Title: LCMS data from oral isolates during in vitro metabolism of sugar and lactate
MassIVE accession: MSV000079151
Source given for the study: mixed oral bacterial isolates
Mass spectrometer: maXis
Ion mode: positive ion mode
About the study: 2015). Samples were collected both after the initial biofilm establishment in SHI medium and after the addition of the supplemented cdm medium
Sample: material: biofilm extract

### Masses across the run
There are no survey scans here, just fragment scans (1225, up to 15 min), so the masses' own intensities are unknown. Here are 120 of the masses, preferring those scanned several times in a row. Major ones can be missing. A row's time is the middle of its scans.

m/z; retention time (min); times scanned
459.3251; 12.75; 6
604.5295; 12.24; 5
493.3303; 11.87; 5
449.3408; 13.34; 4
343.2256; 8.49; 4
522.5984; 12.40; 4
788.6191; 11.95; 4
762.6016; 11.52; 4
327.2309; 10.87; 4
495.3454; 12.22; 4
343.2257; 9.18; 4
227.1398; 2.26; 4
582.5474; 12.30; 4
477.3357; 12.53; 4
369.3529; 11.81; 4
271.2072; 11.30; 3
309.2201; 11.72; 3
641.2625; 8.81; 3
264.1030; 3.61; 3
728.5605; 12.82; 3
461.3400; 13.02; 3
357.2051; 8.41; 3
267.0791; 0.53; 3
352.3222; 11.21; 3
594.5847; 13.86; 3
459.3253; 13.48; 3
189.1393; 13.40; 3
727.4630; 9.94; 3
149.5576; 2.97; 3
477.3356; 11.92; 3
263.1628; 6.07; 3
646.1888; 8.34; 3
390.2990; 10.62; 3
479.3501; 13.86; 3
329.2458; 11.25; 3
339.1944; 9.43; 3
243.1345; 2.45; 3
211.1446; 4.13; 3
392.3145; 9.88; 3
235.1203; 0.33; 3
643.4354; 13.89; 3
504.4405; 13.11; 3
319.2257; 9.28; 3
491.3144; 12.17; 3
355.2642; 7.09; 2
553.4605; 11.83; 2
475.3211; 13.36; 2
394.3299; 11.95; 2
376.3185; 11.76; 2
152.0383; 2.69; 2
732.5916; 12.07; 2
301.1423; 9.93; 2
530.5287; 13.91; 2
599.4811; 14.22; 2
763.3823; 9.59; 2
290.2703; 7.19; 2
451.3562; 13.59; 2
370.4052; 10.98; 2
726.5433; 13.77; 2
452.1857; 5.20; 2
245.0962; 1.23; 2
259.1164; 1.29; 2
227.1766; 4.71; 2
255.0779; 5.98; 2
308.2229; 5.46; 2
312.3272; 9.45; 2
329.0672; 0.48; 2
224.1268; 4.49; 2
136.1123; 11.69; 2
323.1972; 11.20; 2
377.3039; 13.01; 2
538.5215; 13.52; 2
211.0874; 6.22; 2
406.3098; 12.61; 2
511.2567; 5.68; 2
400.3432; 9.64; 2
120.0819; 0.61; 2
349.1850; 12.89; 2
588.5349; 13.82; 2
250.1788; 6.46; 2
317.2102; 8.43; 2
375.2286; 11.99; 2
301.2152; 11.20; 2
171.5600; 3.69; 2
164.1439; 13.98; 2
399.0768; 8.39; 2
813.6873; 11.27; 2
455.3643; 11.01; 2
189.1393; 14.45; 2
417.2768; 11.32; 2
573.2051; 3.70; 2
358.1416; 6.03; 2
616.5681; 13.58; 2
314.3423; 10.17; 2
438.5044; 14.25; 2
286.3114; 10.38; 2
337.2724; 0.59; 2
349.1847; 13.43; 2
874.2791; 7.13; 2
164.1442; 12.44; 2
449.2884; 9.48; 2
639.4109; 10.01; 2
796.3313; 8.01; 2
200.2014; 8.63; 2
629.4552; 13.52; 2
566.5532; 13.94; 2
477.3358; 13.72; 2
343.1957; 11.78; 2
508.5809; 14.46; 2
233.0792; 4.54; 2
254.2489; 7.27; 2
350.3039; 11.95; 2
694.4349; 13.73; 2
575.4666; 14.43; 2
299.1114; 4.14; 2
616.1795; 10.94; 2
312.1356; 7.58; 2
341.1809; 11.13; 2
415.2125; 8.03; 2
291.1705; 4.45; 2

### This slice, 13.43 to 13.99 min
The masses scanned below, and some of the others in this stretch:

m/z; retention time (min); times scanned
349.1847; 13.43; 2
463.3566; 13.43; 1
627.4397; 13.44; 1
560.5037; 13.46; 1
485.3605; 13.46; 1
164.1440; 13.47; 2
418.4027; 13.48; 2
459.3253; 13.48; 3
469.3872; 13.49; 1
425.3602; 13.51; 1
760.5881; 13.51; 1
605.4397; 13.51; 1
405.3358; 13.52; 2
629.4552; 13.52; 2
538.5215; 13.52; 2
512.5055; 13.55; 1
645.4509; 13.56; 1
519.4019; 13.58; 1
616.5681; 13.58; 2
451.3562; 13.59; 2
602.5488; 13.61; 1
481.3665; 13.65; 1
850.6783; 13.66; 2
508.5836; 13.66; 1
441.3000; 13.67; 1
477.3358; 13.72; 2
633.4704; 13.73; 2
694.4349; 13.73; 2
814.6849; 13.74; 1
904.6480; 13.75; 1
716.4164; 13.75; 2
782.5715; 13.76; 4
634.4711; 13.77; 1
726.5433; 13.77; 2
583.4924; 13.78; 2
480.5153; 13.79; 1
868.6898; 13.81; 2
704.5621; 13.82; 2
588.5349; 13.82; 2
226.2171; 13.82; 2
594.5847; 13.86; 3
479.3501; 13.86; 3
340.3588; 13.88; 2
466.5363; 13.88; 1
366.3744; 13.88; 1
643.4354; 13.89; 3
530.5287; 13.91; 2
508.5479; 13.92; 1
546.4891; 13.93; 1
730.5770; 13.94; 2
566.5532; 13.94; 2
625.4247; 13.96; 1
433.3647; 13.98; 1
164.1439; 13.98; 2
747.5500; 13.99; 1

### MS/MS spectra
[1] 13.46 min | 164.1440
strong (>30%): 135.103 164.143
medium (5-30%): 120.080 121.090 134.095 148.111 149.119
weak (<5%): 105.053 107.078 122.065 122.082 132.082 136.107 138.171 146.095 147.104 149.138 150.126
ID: Likely formula C11H17N ([M+H]+, ion C11H18N+).
Annotated peaks:
- 120.080 C8H10N+ loss of C3H8
- 134.095 C9H12N+ loss of C2H6
- 148.111 C10H14N+ loss of CH4
- 150.126 C10H16N+ loss of CH2
- 164.143 C11H18N+ (precursor)

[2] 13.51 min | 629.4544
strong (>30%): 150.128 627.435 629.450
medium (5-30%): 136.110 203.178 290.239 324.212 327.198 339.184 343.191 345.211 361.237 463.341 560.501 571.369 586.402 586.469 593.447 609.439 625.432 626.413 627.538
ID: Losses from the precursor: HF to 609.439. Low-mass fragments fit 150.128 C10H16N+. Formula: undetermined. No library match.

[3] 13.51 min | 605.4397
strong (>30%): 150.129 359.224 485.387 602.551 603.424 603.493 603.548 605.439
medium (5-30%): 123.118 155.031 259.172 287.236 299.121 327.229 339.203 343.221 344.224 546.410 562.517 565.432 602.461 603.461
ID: Low-mass fragments fit 123.118 C9H15+. Formula: undetermined. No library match.

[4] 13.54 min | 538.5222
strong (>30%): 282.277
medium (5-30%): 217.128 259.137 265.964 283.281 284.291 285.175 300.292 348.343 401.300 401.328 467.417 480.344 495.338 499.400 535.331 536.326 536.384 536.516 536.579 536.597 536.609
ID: Best ion formula, uncertain: C34H68NO3+.

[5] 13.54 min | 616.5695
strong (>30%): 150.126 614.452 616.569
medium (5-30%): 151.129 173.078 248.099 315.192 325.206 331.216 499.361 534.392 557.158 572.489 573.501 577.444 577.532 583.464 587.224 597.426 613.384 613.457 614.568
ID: Formula: undetermined. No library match.

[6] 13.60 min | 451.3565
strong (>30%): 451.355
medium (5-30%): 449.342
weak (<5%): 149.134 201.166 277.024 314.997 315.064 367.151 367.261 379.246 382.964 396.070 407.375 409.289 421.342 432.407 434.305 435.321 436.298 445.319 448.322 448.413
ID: Best ion formula, uncertain: C29H48NaO2+.

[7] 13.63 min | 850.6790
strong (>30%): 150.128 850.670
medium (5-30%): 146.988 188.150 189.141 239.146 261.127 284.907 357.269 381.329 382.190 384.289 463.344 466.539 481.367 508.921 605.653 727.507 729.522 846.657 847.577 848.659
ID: Probably HexCer 42:1;O3, C48H93NO9, as [M+Na]+. Another ion of the same compound would help confirm this.
Annotated peaks:
- 150.128 C10H16N+
- 239.146 C10H23O6+
- 381.329 C22H46NaO3+
- 466.539 C32H68N+
- 481.367 C25H53O8+
- 605.653 C42H85O+
- 850.670 C48H93NNaO9+ (precursor)

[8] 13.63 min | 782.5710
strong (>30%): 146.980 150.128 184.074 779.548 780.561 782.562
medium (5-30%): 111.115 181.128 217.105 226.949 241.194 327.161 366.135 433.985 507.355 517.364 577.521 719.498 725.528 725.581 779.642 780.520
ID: Probably PC 36:4, C44H80NO8P, as [M+H]+.
Annotated peaks:
- 150.128 C10H16N+
- 217.105 C10H17O5+
- 241.194 C18H25+
- 327.161 C20H23O4+
- 517.364 C28H54O6P+
- 577.521 C37H69O4+
- 719.498 C42H72O7P+
- 782.562 C44H81NO8P+ (precursor)

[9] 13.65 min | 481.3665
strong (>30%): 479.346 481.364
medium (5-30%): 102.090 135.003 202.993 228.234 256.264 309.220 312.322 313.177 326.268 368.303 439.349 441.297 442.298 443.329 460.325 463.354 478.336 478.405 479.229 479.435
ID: Tentative formulas, best first: C27H49N2O5+ 0.44. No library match.

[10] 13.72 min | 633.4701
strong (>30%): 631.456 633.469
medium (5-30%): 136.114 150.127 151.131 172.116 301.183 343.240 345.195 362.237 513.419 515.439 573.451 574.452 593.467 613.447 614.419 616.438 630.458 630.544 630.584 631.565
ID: Losses from the precursor: NH3 to 616.438. Low-mass fragments fit 136.114 C9H14N+. Formula: undetermined. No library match.

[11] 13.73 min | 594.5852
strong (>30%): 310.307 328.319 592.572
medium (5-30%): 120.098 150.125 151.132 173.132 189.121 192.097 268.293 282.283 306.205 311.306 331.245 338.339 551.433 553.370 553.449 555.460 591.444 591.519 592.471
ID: Best ion formula, uncertain: C38H76NO3+.

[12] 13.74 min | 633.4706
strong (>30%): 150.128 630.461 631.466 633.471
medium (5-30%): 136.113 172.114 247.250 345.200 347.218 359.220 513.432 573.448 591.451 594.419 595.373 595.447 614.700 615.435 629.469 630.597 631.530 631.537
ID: Low-mass fragments fit 136.113 C9H14N+. Formula: undetermined. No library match.

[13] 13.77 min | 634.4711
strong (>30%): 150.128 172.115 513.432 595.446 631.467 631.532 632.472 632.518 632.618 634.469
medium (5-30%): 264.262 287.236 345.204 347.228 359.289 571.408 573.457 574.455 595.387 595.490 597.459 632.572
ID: Low-mass fragments fit 150.128 C10H16N+. Formula: undetermined. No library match.

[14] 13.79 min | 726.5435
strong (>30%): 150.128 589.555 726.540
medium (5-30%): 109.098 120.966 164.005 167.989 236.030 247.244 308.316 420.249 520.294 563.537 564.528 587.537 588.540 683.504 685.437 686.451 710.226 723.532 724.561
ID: A weak lead: PE O-34:1, C39H78NO7P, [M+Na]+.
Annotated peaks:
- 150.128 C10H16N+
- 247.244 C18H31+
- 587.537 C37H72NaO3+
- 589.555 C37H74NaO3+
- 683.504 C37H73NaO7P+ loss of C2H5N
- 726.540 C39H78NNaO7P+ (precursor)

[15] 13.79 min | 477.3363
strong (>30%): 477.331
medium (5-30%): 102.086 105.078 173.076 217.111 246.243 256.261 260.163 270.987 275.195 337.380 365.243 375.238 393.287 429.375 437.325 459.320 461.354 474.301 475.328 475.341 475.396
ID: Losses from the precursor: H2O to 459.320. Formula: undetermined. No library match.

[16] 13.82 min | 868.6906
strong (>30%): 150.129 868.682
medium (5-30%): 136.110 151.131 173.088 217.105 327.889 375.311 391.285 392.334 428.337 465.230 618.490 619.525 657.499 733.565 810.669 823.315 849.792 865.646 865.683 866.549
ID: Low-mass fragments fit 150.129 C10H16N+. Formula: undetermined. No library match.

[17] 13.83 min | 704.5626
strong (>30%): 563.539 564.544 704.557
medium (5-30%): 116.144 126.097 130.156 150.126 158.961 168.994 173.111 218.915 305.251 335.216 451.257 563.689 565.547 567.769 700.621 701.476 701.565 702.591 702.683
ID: Appears at about the same time as scan 14, and together they fit one molecule, C39H78NO7P, as [M+Na]+ there and [M+H]+ here. The ion is then C39H79NO7P+.
Annotated peaks:
- 116.144 C7H18N+
- 150.126 C10H16N+
- 563.539 C37H71O3+
- 704.557 C39H79NO7P+ (precursor)

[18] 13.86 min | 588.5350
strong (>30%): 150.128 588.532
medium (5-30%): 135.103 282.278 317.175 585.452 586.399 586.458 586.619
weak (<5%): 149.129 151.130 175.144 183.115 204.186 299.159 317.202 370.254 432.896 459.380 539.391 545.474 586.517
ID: Composition C36H71NNaO3+; not identified further. Another ion of the same compound would help confirm this.

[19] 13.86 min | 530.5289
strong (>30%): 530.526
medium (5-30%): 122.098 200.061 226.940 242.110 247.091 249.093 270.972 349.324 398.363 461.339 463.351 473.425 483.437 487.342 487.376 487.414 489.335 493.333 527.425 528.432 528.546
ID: Best ion formula, uncertain: C34H69NNaO+. Another ion of the same compound would help confirm this. Some main peaks are unassigned, so the spectrum may be mixed.

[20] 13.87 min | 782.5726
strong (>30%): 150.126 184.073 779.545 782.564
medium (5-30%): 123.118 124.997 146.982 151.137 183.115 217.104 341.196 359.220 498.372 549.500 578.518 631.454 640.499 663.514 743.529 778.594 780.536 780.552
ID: Likely formula C44H80NO8P ([M+H]+, ion C44H81NO8P+).
Annotated peaks:
- 123.118 C9H15+
- 146.982 C4H4O4P+
- 150.126 C10H16N+
- 184.073 C5H15NO4P+
- 498.372 C28H53NO4P+
- 640.499 C37H71NO5P+
- 782.564 C44H81NO8P+ (precursor)

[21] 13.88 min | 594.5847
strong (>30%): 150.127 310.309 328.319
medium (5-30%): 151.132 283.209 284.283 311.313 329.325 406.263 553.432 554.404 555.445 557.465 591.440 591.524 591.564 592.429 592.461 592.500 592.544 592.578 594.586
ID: Best ion formula, uncertain: C38H76NO3+.
Annotated peaks:
- 150.127 C10H16N+
- 310.309 C20H40NO+
- 328.319 C20H42NO2+
- 594.586 C38H76NO3+ (precursor)
Chance of each structure for C38H75NO3 [M+H]+:
- 19% 2-(octadecanoylamino)ethyl octadecanoate, CCCCCCCCCCCCCCCCCC(=O)NCCOC(=O)CCCCCCCCCCCCCCCCC
- 81% something else

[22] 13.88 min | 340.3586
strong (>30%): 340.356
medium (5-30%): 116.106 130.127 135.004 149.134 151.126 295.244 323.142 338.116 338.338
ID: Best ion formula, uncertain: C22H46NO+. This scan alone may not settle the call.

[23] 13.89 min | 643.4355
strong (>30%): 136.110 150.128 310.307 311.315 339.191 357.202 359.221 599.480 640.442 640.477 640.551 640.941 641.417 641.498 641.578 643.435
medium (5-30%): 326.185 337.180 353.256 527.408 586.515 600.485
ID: Low-mass fragments fit 150.128 C10H16N+. Tentative formulas, best first: C37H59N2O7+ 0.12. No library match.

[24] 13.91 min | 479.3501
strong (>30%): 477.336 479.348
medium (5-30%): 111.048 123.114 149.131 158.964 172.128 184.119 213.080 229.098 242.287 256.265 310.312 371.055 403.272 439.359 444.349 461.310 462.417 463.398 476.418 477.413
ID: Tentative formulas, best first: C27H47N2O5+ 0.12. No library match.

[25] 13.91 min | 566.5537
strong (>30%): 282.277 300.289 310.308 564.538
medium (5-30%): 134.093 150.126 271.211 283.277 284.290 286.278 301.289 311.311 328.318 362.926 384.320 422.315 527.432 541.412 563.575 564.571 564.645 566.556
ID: Best ion formula, uncertain: C36H72NO3+.
Annotated peaks:
- 150.126 C10H16N+
- 282.277 C18H36NO+
- 300.289 C18H38NO2+
- 310.308 C20H40NO+
- 328.318 C20H42NO2+
- 566.556 C36H72NO3+ (precursor)

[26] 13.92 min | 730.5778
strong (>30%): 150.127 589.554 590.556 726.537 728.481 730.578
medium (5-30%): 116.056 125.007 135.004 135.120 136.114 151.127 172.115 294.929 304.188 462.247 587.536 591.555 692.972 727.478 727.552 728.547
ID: Likely formula C41H80NO7P ([M+H]+, ion C41H81NO7P+).

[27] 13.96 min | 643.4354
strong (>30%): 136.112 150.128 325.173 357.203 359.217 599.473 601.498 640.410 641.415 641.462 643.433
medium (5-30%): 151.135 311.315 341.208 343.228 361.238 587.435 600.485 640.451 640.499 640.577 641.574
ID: Low-mass fragments fit 150.128 C10H16N+. Tentative formulas, best first: C37H59N2O7+ 0.16. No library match.

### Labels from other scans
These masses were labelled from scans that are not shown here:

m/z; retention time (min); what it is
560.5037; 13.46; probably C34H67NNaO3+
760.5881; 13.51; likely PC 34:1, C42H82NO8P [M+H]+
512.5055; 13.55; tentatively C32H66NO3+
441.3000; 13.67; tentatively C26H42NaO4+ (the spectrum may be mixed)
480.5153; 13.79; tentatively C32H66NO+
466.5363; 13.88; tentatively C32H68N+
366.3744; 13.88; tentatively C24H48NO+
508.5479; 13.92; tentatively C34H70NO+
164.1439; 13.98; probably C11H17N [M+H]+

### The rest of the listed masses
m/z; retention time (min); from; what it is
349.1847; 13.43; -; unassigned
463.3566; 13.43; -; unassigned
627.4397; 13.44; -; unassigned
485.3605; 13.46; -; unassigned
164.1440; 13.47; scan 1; probably C11H17N [M+H]+
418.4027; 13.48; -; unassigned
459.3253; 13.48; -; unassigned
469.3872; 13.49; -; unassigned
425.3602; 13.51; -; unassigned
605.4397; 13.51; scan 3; unassigned
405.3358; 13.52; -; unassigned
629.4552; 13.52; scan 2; unassigned
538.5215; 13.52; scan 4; tentatively C34H68NO3+
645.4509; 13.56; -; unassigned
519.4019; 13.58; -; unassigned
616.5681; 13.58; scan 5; unassigned
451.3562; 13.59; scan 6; tentatively C29H48NaO2+
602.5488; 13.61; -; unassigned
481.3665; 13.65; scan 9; unassigned
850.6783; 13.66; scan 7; likely HexCer 42:1;O3, C48H93NO9 [M+Na]+
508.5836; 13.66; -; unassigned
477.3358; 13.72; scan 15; unassigned
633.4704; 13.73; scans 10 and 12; unassigned
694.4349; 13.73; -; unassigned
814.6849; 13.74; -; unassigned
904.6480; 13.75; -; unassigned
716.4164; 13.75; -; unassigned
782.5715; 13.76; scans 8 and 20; likely PC 36:4, C44H80NO8P [M+H]+
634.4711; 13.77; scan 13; unassigned
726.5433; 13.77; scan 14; tentatively PE O-34:1, C39H78NO7P [M+Na]+
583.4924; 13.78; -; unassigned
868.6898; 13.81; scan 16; unassigned
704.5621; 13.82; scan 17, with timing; probably [M+H]+ of the molecule that gives 726.5433 (tentatively PE O-34:1)
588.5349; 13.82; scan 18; probably C36H71NNaO3+
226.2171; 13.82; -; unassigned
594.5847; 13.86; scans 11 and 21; tentatively C38H76NO3+
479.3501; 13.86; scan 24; unassigned
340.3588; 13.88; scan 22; tentatively C22H46NO+
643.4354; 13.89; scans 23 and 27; unassigned
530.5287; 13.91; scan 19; tentatively C34H69NNaO+ (the spectrum may be mixed)
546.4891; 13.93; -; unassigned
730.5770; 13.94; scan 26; probably C41H80NO7P [M+H]+
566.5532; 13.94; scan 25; tentatively C36H72NO3+
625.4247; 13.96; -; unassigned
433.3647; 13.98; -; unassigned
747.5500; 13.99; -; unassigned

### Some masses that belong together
- At 13.77 min, 2 masses probably come from one molecule, tentatively PE O-34:1 (C39H78NO7P): 726.5433 [M+Na]+ and 704.5621 [M+H]+.